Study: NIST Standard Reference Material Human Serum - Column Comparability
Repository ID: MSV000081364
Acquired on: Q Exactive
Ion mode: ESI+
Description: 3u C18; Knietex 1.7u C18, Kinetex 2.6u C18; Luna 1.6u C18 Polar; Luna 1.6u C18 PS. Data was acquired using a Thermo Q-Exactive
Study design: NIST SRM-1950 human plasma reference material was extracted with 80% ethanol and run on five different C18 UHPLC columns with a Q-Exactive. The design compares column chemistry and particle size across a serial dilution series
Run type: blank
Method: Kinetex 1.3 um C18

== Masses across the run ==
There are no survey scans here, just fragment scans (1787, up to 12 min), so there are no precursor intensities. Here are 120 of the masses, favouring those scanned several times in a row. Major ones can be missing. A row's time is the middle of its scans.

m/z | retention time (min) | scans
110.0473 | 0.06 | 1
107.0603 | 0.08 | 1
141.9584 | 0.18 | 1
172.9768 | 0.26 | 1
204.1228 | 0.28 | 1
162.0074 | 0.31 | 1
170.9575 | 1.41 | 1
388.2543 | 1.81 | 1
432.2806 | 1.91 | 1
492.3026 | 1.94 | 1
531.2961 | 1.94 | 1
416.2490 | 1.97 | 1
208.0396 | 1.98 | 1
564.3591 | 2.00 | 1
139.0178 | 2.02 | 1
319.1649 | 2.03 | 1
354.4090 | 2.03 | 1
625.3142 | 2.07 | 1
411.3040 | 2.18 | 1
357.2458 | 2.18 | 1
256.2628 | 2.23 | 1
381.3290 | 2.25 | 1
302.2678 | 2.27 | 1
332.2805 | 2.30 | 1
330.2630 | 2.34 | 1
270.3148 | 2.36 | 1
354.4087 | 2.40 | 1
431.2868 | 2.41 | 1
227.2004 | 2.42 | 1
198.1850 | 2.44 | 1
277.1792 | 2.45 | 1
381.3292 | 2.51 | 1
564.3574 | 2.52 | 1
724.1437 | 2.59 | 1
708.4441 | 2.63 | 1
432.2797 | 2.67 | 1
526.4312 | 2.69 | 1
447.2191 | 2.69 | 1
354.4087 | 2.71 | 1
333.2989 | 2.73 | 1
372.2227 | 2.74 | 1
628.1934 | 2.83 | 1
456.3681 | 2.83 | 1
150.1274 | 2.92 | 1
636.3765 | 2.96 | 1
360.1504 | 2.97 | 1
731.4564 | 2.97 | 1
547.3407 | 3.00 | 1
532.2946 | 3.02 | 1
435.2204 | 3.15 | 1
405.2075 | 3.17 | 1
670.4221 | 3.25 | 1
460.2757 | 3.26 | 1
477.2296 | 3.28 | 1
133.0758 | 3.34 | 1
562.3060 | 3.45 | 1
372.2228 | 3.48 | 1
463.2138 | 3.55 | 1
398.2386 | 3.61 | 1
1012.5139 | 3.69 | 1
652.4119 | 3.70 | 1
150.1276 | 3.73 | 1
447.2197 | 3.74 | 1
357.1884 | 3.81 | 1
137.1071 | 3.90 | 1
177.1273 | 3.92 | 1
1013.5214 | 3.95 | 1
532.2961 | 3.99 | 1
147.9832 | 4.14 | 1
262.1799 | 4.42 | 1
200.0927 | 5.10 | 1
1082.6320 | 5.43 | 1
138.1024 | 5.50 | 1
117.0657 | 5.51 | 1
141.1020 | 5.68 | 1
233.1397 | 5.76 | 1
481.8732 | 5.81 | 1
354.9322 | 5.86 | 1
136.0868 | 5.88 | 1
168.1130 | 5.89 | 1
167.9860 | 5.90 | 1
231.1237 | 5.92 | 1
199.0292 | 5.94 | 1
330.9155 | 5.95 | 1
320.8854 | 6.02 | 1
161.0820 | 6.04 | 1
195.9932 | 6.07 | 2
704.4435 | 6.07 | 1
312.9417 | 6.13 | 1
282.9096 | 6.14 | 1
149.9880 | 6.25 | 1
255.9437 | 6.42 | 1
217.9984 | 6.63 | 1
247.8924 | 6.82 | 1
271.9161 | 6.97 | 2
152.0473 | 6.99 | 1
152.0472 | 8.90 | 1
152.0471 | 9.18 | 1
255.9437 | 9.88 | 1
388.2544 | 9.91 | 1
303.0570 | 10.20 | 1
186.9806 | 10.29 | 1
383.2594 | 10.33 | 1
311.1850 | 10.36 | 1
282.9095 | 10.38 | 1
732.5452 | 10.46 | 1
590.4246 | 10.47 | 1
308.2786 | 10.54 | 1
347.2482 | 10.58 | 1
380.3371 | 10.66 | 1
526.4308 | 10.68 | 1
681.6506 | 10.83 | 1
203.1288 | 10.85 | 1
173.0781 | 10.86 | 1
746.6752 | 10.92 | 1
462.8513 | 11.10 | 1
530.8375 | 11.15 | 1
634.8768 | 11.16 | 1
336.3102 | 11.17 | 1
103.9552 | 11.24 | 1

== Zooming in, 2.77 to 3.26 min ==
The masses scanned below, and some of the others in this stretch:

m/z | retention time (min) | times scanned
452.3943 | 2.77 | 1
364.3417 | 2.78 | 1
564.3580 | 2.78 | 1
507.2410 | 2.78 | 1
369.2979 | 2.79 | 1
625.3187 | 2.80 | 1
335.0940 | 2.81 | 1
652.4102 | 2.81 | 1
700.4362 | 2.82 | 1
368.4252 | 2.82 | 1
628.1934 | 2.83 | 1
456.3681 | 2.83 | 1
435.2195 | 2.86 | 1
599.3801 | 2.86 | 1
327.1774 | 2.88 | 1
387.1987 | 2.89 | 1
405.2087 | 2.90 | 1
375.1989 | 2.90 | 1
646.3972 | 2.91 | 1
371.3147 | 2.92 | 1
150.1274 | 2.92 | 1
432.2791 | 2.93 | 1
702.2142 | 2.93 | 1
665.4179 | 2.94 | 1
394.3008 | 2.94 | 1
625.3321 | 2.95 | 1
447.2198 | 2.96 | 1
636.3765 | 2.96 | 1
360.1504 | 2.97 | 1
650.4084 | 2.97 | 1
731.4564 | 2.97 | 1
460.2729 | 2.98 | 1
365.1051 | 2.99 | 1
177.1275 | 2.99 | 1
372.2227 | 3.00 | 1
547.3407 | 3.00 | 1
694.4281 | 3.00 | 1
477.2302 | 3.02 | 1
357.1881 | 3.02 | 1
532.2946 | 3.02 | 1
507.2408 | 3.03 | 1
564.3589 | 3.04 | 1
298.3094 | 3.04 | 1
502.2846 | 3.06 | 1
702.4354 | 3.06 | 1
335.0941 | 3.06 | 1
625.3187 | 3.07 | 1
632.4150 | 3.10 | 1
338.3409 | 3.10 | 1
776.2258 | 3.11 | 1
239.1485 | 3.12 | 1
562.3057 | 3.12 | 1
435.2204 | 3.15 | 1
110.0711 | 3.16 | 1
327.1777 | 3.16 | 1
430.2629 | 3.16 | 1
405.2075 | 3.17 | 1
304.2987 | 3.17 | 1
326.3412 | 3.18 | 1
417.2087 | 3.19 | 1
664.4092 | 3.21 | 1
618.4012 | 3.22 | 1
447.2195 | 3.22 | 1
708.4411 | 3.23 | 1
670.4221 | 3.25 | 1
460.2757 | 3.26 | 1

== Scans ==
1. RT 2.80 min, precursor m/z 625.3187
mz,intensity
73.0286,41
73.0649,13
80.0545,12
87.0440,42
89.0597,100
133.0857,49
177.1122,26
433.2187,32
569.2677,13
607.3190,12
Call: Fragments with one fitting formula: 133.0857 C6H13O3+, 89.0597 C4H9O2+, 87.0440 C4H7O2+, 73.0649 C4H9O+, 73.0286 C3H5O2+. Often a marker: 133.0857 (polyethylene glycol unit), 89.0597 (polyethylene glycol unit); isomers are possible. Formula: undetermined. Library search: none.

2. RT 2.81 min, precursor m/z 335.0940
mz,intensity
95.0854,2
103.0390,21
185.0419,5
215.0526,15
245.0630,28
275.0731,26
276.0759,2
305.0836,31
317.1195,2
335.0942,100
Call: Ion C11H20NaO10+, likely [M+Na]+ of C11H20O10; structure open.
Fragment ions: 335.0942 C11H20NaO10+ (precursor); 305.0836 C10H18NaO9+ (loss of CH2O); 275.0731 C9H16NaO8+ (loss of C2H4O2); 245.0630 C8H14NaO7+ (loss of C3H6O3); 215.0526 C7H12NaO6+ (loss of C4H8O4); 185.0419 C6H10NaO5+ (loss of C5H10O5); 103.0390 C4H7O3+; 95.0854 C7H11+
Chance of each structure for C11H20O10 [M+Na]+: CC(=O)OCOCOCOCOCOCOCOC(C)=O, p=17%; other, p=83%

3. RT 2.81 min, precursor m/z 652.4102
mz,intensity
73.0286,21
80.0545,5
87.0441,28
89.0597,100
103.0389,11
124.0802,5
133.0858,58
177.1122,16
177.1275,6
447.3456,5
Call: Likely HO-PEG14-OH, OCCOCCOCCOCCOCCOCCOCCOCCOCCOCCOCCOCCOCCOCCO or a close isomer (C28H58O15, [M+NH4]+). Likely class: Organooxygen compounds.
Fragment ions: 177.1275 C12H17O+; 177.1122 C8H17O4+; 133.0858 C6H13O3+; 103.0389 C4H7O3+; 89.0597 C4H9O2+; 87.0441 C4H7O2+; 73.0286 C3H5O2+
Chance of each structure for C28H58O15 [M+NH4]+: HO-PEG14-OH, OCCOCCOCCOCCOCCOCCOCCOCCOCCOCCOCCOCCOCCOCCO, p=41%; other, p=59%

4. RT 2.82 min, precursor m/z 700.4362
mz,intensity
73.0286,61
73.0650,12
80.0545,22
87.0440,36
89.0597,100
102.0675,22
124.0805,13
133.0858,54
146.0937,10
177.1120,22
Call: Fragments with one fitting formula: 133.0858 C6H13O3+, 89.0597 C4H9O2+, 87.0440 C4H7O2+, 73.0650 C4H9O+, 73.0286 C3H5O2+. Often a marker: 133.0858 (polyethylene glycol unit), 89.0597 (polyethylene glycol unit); isomers are possible. Formula: undetermined. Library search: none.

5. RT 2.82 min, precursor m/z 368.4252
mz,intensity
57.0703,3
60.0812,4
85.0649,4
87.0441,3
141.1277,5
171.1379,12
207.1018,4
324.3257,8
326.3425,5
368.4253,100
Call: Fragments with one fitting formula: 141.1277 C9H17O+, 87.0441 C4H7O2+, 85.0649 C5H9O+, 60.0812 C3H10N+, 57.0703 C4H9+. Formula: undetermined. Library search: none.

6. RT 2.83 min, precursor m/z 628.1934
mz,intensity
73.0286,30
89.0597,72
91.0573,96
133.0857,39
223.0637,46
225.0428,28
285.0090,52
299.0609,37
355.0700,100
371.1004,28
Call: Likely siloxane background ion.

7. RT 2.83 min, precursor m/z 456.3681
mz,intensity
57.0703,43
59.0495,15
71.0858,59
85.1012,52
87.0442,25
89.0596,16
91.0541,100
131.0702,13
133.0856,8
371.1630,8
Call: Best ion formula, uncertain: C26H50NO5+. The call may need more than this one scan.
Fragment ions: 131.0702 C6H11O3+; 91.0541 C7H7+; 87.0442 C4H7O2+; 85.1012 C6H13+; 71.0858 C5H11+; 59.0495 C3H7O+; 57.0703 C4H9+

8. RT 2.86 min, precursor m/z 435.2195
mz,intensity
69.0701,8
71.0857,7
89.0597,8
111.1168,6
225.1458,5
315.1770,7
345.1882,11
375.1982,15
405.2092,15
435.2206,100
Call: Ion C18H36NaO10+, likely [M+Na]+ of C18H36O10; structure open.
Fragment ions: 435.2206 C18H36NaO10+ (precursor); 405.2092 C17H34NaO9+ (loss of CH2O); 375.1982 C16H32NaO8+ (loss of C2H4O2); 345.1882 C15H30NaO7+ (loss of C3H6O3); 315.1770 C14H28NaO6+ (loss of C4H8O4); 225.1458 C11H22NaO3+; 111.1168 C8H15+; 89.0597 C4H9O2+; 71.0857 C5H11+; 69.0701 C5H9+

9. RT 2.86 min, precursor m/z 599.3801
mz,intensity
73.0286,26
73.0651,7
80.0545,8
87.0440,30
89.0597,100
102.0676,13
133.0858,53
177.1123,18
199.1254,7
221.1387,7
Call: Fragments with one fitting formula: 133.0858 C6H13O3+, 89.0597 C4H9O2+, 87.0440 C4H7O2+, 73.0651 C4H9O+, 73.0286 C3H5O2+. Often a marker: 133.0858 (polyethylene glycol unit), 89.0597 (polyethylene glycol unit); isomers are possible. Candidate ion formulas, none certain: C32H55O10+ 0.14. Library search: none.

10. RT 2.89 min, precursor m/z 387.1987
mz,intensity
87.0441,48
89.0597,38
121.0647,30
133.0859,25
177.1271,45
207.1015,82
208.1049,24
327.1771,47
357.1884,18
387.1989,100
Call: Mass differences fit CH2O to 357.1884, C2H4O2 to 327.1771. Fragments with one fitting formula: 133.0859 C6H13O3+, 121.0647 C8H9O+, 89.0597 C4H9O2+, 87.0441 C4H7O2+. Often a marker: 133.0859 (polyethylene glycol unit), 89.0597 (polyethylene glycol unit); isomers are possible. Candidate ion formulas, none certain: C17H32NaO8+ 0.22. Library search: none.

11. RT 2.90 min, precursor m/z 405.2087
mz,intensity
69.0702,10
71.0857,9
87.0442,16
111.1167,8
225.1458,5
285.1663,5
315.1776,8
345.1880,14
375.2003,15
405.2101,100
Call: Best ion formula, uncertain: C17H34NaO9+.
Fragment ions: 405.2101 C17H34NaO9+ (precursor); 375.2003 C16H32NaO8+ (loss of CH2O); 345.1880 C15H30NaO7+ (loss of C2H4O2); 315.1776 C14H28NaO6+ (loss of C3H6O3); 285.1663 C13H26NaO5+ (loss of C4H8O4); 225.1458 C11H22NaO3+ (loss of C6H12O6); 111.1167 C8H15+; 87.0442 C4H7O2+; 71.0857 C5H11+; 69.0702 C5H9+

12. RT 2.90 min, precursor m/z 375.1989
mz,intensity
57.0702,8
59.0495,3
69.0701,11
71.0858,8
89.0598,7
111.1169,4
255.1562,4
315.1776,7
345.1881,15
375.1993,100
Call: Mass differences fit CH2O to 345.1881, C2H4O2 to 315.1776. Candidate ion formulas, none certain: C16H32NaO8+ 0.57. The first would be C16H32O8 as [M+Na]+. If C16H32NaO8+: fragment formulas: 345.1881 C15H30NaO7+, 315.1776 C14H28NaO6+, 255.1562 C12H24NaO4+, 111.1169 C8H15+, 89.0598 C4H9O2+, 71.0858 C5H11+, 69.0701 C5H9+, 59.0495 C3H7O+, 57.0702 C4H9+. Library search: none.

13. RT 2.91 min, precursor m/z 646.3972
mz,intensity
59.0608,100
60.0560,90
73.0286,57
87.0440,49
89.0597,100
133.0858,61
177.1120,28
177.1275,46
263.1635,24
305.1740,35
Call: Fragments with one fitting formula: 133.0858 C6H13O3+, 89.0597 C4H9O2+, 87.0440 C4H7O2+, 73.0286 C3H5O2+, 59.0608 C2H7N2+. Often a marker: 133.0858 (polyethylene glycol unit), 89.0597 (polyethylene glycol unit); isomers are possible. Formula: undetermined. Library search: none.

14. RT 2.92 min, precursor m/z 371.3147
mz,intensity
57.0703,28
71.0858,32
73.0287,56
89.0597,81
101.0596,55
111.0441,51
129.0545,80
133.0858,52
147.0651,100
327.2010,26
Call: Likely Di(2-ethylhexyl) adipate, CCCCC(CC)COC(=O)CCCCC(=O)OCC(CC)CCCC (C22H42O4, [M+H]+). Likely class: Fatty Acyls.
Fragment ions: 147.0651 C6H11O4+; 129.0545 C6H9O3+; 111.0441 C6H7O2+; 101.0596 C5H9O2+; 73.0287 C3H5O2+; 71.0858 C5H11+; 57.0703 C4H9+ (*CCCC)
Chance of each structure for C22H42O4 [M+H]+: Di(2-ethylhexyl) adipate, CCCCC(CC)COC(=O)CCCCC(=O)OCC(CC)CCCC, p=83%; other, p=17%

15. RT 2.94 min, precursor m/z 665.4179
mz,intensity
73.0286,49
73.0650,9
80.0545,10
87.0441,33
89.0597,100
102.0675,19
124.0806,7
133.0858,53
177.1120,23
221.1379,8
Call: Fragments with one fitting formula: 133.0858 C6H13O3+, 89.0597 C4H9O2+, 87.0441 C4H7O2+, 73.0650 C4H9O+, 73.0286 C3H5O2+. Often a marker: 133.0858 (polyethylene glycol unit), 89.0597 (polyethylene glycol unit); isomers are possible. Candidate ion formulas, none certain: C37H62O8P+ 0.19. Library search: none.

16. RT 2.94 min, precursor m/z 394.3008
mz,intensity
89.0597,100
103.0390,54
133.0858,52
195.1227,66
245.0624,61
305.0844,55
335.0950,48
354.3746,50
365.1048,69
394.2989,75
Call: Fragments with one fitting formula: 133.0858 C6H13O3+, 103.0390 C4H7O3+, 89.0597 C4H9O2+. Often a marker: 133.0858 (polyethylene glycol unit), 89.0597 (polyethylene glycol unit); isomers are possible. Formula: undetermined. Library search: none.

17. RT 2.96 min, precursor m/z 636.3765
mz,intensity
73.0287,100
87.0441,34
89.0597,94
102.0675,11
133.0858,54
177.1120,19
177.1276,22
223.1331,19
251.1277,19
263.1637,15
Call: Ion C27H58NO15+, likely [M+NH4]+ of C27H54O15; structure open. Likely class: Carboxylic acids and derivatives.
Fragment ions: 263.1637 C16H23O3+; 251.1277 C14H19O4+; 223.1331 C13H19O3+; 177.1276 C12H17O+; 177.1120 C8H17O4+; 133.0858 C6H13O3+; 89.0597 C4H9O2+; 87.0441 C4H7O2+; 73.0287 C3H5O2+
Chance of each structure for C27H54O15 [M+NH4]+: O=C(O)CCOCCOCCOCCOCCOCCOCCOCCOCCOCCOCCOCCOCCO, p=16%; O=COCCOCCOCCOCCOCCOCCOCCOCCOCCOCCOCCOCCOCCO (in silico), p=11%; COC(=O)COCCOCCOCCOCCOCCOCCOCCOCCOCCOCCOCCOCCO, p=7%; other, p=66%

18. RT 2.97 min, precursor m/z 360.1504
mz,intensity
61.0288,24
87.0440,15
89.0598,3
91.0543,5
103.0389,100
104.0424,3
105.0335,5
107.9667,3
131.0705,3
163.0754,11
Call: [M+NH4]+ of C12H22O11; a weak lead is Melibiose, OCC1OC(OCC2OC(O)C(O)C(O)C2O)C(O)C(O)C1O or something close to it. This ion alone may not settle the call.
Fragment ions: 163.0754 C10H11O2+; 105.0335 C7H5O+; 103.0389 C4H7O3+; 91.0543 C7H7+; 87.0440 C4H7O2+; 61.0288 C2H5O2+

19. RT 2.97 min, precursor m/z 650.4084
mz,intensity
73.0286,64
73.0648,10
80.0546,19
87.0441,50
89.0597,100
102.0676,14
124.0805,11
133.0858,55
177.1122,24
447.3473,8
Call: Fragments with one fitting formula: 133.0858 C6H13O3+, 89.0597 C4H9O2+, 87.0441 C4H7O2+, 73.0648 C4H9O+, 73.0286 C3H5O2+. Often a marker: 133.0858 (polyethylene glycol unit), 89.0597 (polyethylene glycol unit); isomers are possible. Formula: undetermined. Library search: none.

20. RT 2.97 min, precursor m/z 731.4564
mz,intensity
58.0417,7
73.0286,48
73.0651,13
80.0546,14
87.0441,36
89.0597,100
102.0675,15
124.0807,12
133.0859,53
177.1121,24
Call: Fragments with one fitting formula: 133.0859 C6H13O3+, 89.0597 C4H9O2+, 87.0441 C4H7O2+, 73.0651 C4H9O+, 73.0286 C3H5O2+. Often a marker: 133.0859 (polyethylene glycol unit), 89.0597 (polyethylene glycol unit); isomers are possible. Formula: undetermined. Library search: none.

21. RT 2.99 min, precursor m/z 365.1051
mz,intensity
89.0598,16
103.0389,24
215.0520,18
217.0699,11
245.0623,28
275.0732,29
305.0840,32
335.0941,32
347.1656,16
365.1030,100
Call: Comes out with scan 18, and together they fit one molecule, C12H22O11, as [M+NH4]+ there and [M+Na]+ here. Without that clue: Mass differences fit CH2O to 335.0941, C2H4O2 to 305.0840. Candidate ion formulas, none certain: C12H22NaO11+ 0.50; C18H21O6S+ 0.38. The first would be C12H22O11 as [M+Na]+. If C12H22NaO11+: fragment formulas: 335.0941 C11H20NaO10+, 305.0840 C10H18NaO9+, 275.0732 C9H16NaO8+, 245.0623 C8H14NaO7+, 217.0699 C9H13O6+, 215.0520 C7H12NaO6+, 103.0389 C4H7O3+, 89.0598 C4H9O2+. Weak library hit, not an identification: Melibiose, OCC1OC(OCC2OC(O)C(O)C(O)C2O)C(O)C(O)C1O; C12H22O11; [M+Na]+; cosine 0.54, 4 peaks.

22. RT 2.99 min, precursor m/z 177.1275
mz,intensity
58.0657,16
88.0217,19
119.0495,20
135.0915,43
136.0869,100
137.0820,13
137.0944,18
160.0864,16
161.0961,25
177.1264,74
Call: Fragments with one fitting formula: 136.0869 C7H10N3+, 135.0915 C8H11N2+. Formula: undetermined. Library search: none.

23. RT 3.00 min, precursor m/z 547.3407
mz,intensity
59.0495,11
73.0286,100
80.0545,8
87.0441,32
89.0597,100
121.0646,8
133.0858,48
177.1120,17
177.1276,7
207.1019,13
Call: Fragments with one fitting formula: 133.0858 C6H13O3+, 121.0646 C8H9O+, 89.0597 C4H9O2+, 87.0441 C4H7O2+, 73.0286 C3H5O2+, 59.0495 C3H7O+. Often a marker: 133.0858 (polyethylene glycol unit), 89.0597 (polyethylene glycol unit); isomers are possible. Formula: undetermined. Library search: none.

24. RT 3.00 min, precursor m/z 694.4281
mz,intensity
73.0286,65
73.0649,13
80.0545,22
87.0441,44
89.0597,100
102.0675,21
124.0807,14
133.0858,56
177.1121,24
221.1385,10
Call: Candidate ion formulas, none certain: C34H65NO11P+ 0.54. The first would be C34H64NO11P as [M+H]+. If C34H65NO11P+: fragment formulas: 221.1385 C10H21O5+, 177.1121 C8H17O4+, 133.0858 C6H13O3+, 89.0597 C4H9O2+, 87.0441 C4H7O2+, 73.0649 C4H9O+, 73.0286 C3H5O2+. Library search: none.

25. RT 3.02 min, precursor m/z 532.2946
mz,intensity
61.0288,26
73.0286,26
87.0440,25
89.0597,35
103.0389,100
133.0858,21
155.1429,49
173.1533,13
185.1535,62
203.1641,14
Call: Fragments with one fitting formula: 173.1533 C10H21O2+, 155.1429 C10H19O+, 133.0858 C6H13O3+, 103.0389 C4H7O3+, 89.0597 C4H9O2+, 87.0440 C4H7O2+, 73.0286 C3H5O2+, 61.0288 C2H5O2+. Often a marker: 133.0858 (polyethylene glycol unit), 89.0597 (polyethylene glycol unit); isomers are possible. Candidate ion formulas, none certain: C22H46NO13+ 0.14; C26H46NO8S+ 0.09. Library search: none.

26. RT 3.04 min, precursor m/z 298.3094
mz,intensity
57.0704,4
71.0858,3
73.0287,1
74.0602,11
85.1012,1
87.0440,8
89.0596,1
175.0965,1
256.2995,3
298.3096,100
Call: The ion is C19H40NO+. A better scan would help confirm this.
Fragment ions: 298.3096 C19H40NO+ (precursor); 256.2995 C17H38N+ (loss of C2H2O); 85.1012 C6H13+; 74.0602 C3H8NO+; 71.0858 C5H11+; 57.0704 C4H9+

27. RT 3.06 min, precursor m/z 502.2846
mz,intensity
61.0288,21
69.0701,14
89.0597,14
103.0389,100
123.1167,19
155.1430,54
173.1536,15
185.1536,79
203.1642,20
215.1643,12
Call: Ion C21H44NO12+, likely [M+NH4]+ of C21H40O12; structure open.
Fragment ions: 215.1643 C12H23O3+; 203.1642 C11H23O3+; 185.1536 C11H21O2+; 173.1536 C10H21O2+; 155.1430 C10H19O+; 123.1167 C9H15+; 103.0389 C4H7O3+; 89.0597 C4H9O2+; 69.0701 C5H9+; 61.0288 C2H5O2+

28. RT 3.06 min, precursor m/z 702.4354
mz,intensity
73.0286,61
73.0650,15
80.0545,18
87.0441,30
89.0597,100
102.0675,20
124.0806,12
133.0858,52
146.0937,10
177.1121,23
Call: Fragments with one fitting formula: 133.0858 C6H13O3+, 89.0597 C4H9O2+, 87.0441 C4H7O2+, 73.0650 C4H9O+, 73.0286 C3H5O2+. Often a marker: 133.0858 (polyethylene glycol unit), 89.0597 (polyethylene glycol unit); isomers are possible. Candidate ion formulas, none certain: C36H65NO10P+ 0.10. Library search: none.

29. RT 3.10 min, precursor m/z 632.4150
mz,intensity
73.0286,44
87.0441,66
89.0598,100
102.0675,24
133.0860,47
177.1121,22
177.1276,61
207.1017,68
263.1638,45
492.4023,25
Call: Candidate ion formulas, none certain: C36H58NO8+ 0.70. If C36H58NO8+: fragment formulas: 263.1638 C16H23O3+, 207.1017 C12H15O3+, 177.1276 C12H17O+, 87.0441 C4H7O2+, 73.0286 C3H5O2+. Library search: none.

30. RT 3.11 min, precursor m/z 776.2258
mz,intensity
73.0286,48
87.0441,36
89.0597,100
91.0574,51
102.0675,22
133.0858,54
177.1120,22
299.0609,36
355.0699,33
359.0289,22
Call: Fragments with one fitting formula: 133.0858 C6H13O3+, 89.0597 C4H9O2+, 87.0441 C4H7O2+, 73.0286 C3H5O2+. Often a marker: 133.0858 (polyethylene glycol unit), 89.0597 (polyethylene glycol unit); isomers are possible. Formula: undetermined. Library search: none.

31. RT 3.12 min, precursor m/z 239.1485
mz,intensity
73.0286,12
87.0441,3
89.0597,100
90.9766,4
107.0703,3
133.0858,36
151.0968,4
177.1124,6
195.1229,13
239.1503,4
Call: Likely pentaethylene glycol, OCCOCCOCCOCCOCCO or a close isomer (C10H22O6, [M+H]+). Likely class: Organooxygen compounds.
Fragment ions: 239.1503 C10H23O6+ (precursor); 195.1229 C8H19O5+ (loss of C2H4O); 177.1124 C8H17O4+ (loss of C2H6O2); 133.0858 C6H13O3+ (loss of C4H10O3); 89.0597 C4H9O2+ (loss of C6H14O4); 73.0286 C3H5O2+
Chance of each structure for C10H22O6 [M+H]+: pentaethylene glycol, OCCOCCOCCOCCOCCO, p=44%; other, p=56%

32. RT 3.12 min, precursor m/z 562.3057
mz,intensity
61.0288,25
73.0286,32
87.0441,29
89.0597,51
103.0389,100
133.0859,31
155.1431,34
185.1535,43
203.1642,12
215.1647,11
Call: Fragments with one fitting formula: 155.1431 C10H19O+, 133.0859 C6H13O3+, 103.0389 C4H7O3+, 89.0597 C4H9O2+, 87.0441 C4H7O2+, 73.0286 C3H5O2+, 61.0288 C2H5O2+. Often a marker: 133.0859 (polyethylene glycol unit), 89.0597 (polyethylene glycol unit); isomers are possible. Candidate ion formulas, none certain: C23H48NO14+ 0.35; C27H50NO7P2+ 0.26. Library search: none.

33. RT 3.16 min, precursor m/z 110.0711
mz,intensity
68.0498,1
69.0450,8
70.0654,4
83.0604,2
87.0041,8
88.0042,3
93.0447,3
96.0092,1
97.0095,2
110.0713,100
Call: The ion is C5H8N3+.
Fragment ions: 110.0713 C5H8N3+ (precursor); 93.0447 C5H5N2+ (loss of NH3); 83.0604 C4H7N2+ (loss of HCN); 70.0654 C4H8N+ (loss of CN2); 69.0450 C3H5N2+ (loss of C2H3N); 68.0498 C4H6N+ (loss of CH2N2)

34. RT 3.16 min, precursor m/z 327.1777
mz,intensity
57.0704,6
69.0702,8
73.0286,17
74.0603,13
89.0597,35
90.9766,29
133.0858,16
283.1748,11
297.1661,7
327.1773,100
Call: Fragments with one fitting formula: 133.0858 C6H13O3+, 89.0597 C4H9O2+, 74.0603 C3H8NO+, 73.0286 C3H5O2+, 69.0702 C5H9+, 57.0704 C4H9+. Often a marker: 133.0858 (polyethylene glycol unit), 89.0597 (polyethylene glycol unit); isomers are possible. Formula: undetermined. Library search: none.

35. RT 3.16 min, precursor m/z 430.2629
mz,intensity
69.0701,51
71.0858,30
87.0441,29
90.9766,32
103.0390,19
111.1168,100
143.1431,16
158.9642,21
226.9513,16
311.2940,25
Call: Ion C18H40NO10+, likely [M+NH4]+ of C18H36O10; structure open. This ion alone may not settle the call.
Fragment ions: 143.1431 C9H19O+; 111.1168 C8H15+; 103.0390 C4H7O3+; 87.0441 C4H7O2+; 71.0858 C5H11+; 69.0701 C5H9+

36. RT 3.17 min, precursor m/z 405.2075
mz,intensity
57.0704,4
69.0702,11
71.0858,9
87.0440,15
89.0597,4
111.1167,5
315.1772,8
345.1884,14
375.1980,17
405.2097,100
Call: Mass differences fit CH2O to 375.1980. Fragments with one fitting formula: 111.1167 C8H15+, 89.0597 C4H9O2+, 87.0440 C4H7O2+, 71.0858 C5H11+, 69.0702 C5H9+, 57.0704 C4H9+. Often a marker: 89.0597 (polyethylene glycol unit); isomers are possible. Formula: undetermined. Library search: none.

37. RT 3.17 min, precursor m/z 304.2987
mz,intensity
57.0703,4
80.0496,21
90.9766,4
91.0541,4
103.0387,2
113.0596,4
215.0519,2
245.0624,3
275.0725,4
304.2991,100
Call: [M]+ of C21H38N; a weak lead is Benzododecinium, CCCCCCCCCCCC[N+](C)(C)Cc1ccccc1 or something close to it.
Fragment ions: 304.2991 C21H38N+ (precursor); 91.0541 C7H7+; 80.0496 C5H6N+; 57.0703 C4H9+
Chance of each structure for C21H38N [M]+: Benzododecinium, CCCCCCCCCCCC[N+](C)(C)Cc1ccccc1, p=33%; Cetylpyridinium, CCCCCCCCCCCCCCCC[n+]1ccccc1, p=10%; other, p=57%

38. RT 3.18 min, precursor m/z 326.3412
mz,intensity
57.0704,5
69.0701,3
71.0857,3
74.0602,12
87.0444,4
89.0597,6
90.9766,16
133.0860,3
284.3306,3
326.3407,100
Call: The ion is C21H44NO+. A better scan would help confirm this.

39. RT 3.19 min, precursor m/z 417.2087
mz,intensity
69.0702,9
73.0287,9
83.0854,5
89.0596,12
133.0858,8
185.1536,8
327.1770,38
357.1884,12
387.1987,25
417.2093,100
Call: Ion C18H34NaO9+, likely [M+Na]+ of C18H34O9; structure open. This ion alone may not settle the call.
Fragment ions: 417.2093 C18H34NaO9+ (precursor); 387.1987 C17H32NaO8+ (loss of CH2O); 357.1884 C16H30NaO7+ (loss of C2H4O2); 327.1770 C15H28NaO6+ (loss of C3H6O3); 185.1536 C11H21O2+; 133.0858 C6H13O3+; 89.0596 C4H9O2+; 83.0854 C6H11+; 73.0287 C3H5O2+; 69.0702 C5H9+

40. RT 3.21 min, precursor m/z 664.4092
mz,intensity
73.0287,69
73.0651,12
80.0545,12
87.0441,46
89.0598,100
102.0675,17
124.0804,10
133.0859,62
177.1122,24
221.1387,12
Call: Ion C29H62NO15+, likely [M+NH4]+ of C29H58O15; structure open.
Fragment ions: 221.1387 C10H21O5+; 177.1122 C8H17O4+; 133.0859 C6H13O3+; 89.0598 C4H9O2+; 87.0441 C4H7O2+; 73.0651 C4H9O+; 73.0287 C3H5O2+
Chance of each structure for C29H58O15 [M+NH4]+: CCOC(=O)CCOCCOCCOCCOCCOCCOCCOCCOCCOCCOCCOCCOCCO, p=14%; CC1(C)OCC(COCOCCOCCOCCOCCOCCOCCOCCOCCOCCOCCOCCO)O1, p=7%; OCCOCCOCCOCCOCCOCCOCCOCCOCCOCCOCCOCCOCCOCC1CO1, p=4%; other, p=75%

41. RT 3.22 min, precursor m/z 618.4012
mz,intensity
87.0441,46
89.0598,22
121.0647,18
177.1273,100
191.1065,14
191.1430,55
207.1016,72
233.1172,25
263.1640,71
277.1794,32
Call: Ion C35H56NO8+, likely [M+NH4]+ of C35H52O8; structure open. Likely class: Benzene and substituted derivatives.
Fragment ions: 277.1794 C17H25O3+; 263.1640 C16H23O3+; 233.1172 C14H17O3+; 207.1016 C12H15O3+; 191.1430 C13H19O+; 191.1065 C12H15O2+; 177.1273 C12H17O+; 121.0647 C8H9O+; 87.0441 C4H7O2+
Chance of each structure for C35H52O8 [M+NH4]+: COc1c(C)cc(CCC(=O)OCCOCCOCCOC(=O)CCc2cc(C)c(O)c(C(C)(C)C)c2)cc1C(C)(C)C, p=6%; CCC(C)(C)c1cc(CCC(=O)OCCOCCOCCOC(=O)CCc2cc(C)c(O)c(C(C)(C)C)c2)cc(C)c1O (in silico), p=5%; Cc1cc(CCC(=O)OCCOCCOCCOC(=O)CCc2cc(C(C)(C)C)c(O)c(C)c2C)cc(C(C)(C)C)c1O (in silico), p=3%; other, p=86%

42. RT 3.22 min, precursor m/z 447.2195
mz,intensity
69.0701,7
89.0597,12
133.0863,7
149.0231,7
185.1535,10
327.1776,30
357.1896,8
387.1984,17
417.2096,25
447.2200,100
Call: Ion C19H36NaO10+, likely [M+Na]+ of C19H36O10; structure open. This ion alone may not settle the call.
Fragment ions: 447.2200 C19H36NaO10+ (precursor); 417.2096 C18H34NaO9+ (loss of CH2O); 387.1984 C17H32NaO8+ (loss of C2H4O2); 327.1776 C15H28NaO6+ (loss of C4H8O4); 185.1535 C11H21O2+; 149.0231 C8H5O3+; 133.0863 C6H13O3+; 89.0597 C4H9O2+; 69.0701 C5H9+

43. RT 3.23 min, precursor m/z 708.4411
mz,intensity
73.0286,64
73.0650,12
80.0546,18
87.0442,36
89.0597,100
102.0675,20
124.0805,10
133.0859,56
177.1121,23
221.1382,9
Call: Fragments with one fitting formula: 133.0859 C6H13O3+, 89.0597 C4H9O2+, 87.0442 C4H7O2+, 73.0650 C4H9O+, 73.0286 C3H5O2+. Often a marker: 133.0859 (polyethylene glycol unit), 89.0597 (polyethylene glycol unit); isomers are possible. Formula: undetermined. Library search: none.

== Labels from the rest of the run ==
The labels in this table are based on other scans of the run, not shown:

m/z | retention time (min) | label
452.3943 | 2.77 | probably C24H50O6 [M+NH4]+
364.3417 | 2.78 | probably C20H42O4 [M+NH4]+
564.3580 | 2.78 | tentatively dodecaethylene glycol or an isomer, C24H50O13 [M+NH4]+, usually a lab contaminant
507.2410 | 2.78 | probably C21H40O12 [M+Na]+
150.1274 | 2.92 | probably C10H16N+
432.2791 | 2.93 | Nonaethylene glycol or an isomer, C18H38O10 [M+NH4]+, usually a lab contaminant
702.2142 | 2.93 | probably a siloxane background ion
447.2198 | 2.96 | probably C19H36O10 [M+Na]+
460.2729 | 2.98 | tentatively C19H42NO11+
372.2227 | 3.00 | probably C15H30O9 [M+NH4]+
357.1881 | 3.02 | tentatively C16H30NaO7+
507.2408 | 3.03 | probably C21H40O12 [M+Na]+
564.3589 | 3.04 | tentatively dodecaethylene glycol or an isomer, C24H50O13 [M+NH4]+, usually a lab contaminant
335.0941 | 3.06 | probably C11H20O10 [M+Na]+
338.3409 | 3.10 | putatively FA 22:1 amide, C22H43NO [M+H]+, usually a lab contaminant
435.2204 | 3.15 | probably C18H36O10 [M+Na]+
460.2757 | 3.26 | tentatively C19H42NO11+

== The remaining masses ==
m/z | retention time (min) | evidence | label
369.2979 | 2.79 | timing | probably [M+Na]+ of the molecule that gives 364.3417 (C20H42O4)
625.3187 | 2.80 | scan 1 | unassigned
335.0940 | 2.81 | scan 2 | probably C11H20O10 [M+Na]+
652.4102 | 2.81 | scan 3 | likely HO-PEG14-OH or an isomer, C28H58O15 [M+NH4]+, usually a lab contaminant
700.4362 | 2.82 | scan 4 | unassigned
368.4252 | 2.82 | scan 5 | unassigned
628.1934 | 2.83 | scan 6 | probably a siloxane background ion
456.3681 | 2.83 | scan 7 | tentatively C26H50NO5+
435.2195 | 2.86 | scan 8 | probably C18H36O10 [M+Na]+
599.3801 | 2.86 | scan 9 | unassigned
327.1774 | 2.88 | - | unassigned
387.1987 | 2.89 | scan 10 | unassigned
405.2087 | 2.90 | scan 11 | tentatively C17H34NaO9+
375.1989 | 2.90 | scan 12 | unassigned
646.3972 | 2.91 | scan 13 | unassigned
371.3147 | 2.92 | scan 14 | likely Di(2-ethylhexyl) adipate, C22H42O4 [M+H]+, usually a lab contaminant
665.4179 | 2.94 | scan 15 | unassigned
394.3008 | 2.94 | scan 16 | unassigned
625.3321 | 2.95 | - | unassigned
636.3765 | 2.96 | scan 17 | probably C27H54O15 [M+NH4]+
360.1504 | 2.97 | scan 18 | tentatively Melibiose or an isomer, C12H22O11 [M+NH4]+
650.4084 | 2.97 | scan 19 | unassigned
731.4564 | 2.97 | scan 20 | unassigned
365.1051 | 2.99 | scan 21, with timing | probably [M+Na]+ of the molecule that gives 360.1504 (tentatively Melibiose or an isomer)
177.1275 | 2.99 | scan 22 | unassigned
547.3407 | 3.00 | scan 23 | unassigned
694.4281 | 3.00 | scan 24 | unassigned
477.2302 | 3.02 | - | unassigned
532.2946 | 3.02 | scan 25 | unassigned
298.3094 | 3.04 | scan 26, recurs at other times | probably C19H40NO+ (perhaps background, or a peak's tail)
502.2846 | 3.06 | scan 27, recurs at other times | probably C21H40O12 [M+NH4]+ (perhaps background, or a peak's tail)
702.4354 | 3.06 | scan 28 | unassigned
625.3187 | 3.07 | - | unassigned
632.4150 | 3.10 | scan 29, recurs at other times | unassigned (perhaps background, or a peak's tail)
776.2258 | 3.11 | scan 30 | unassigned
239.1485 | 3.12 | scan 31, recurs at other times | likely pentaethylene glycol or an isomer, C10H22O6 [M+H]+, usually a lab contaminant (perhaps background, or a peak's tail)
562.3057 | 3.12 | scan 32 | unassigned
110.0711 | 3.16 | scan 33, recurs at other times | C5H8N3+ (perhaps background, or a peak's tail)
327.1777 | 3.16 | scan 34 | unassigned
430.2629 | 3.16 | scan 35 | probably C18H36O10 [M+NH4]+
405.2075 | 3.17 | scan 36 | unassigned
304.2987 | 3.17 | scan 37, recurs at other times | tentatively Benzododecinium or an isomer, C21H38N [M]+, usually a lab contaminant (perhaps background, or a peak's tail)
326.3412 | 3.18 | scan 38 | probably C21H44NO+
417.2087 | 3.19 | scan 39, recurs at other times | probably C18H34O9 [M+Na]+ (perhaps background, or a peak's tail)
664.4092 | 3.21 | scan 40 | probably C29H58O15 [M+NH4]+
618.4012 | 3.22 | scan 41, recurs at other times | probably C35H52O8 [M+NH4]+ (perhaps background, or a peak's tail)
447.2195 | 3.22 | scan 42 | probably C19H36O10 [M+Na]+
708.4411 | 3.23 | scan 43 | unassigned
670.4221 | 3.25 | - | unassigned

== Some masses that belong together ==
- At 2.78 min, 2 masses probably come from one molecule, C20H42O4: 364.3417 [M+NH4]+ and 369.2979 [M+Na]+.
- At 2.97 min, 2 masses probably come from one molecule, tentatively Melibiose or an isomer (C12H22O11): 360.1504 [M+NH4]+ and 365.1051 [M+Na]+.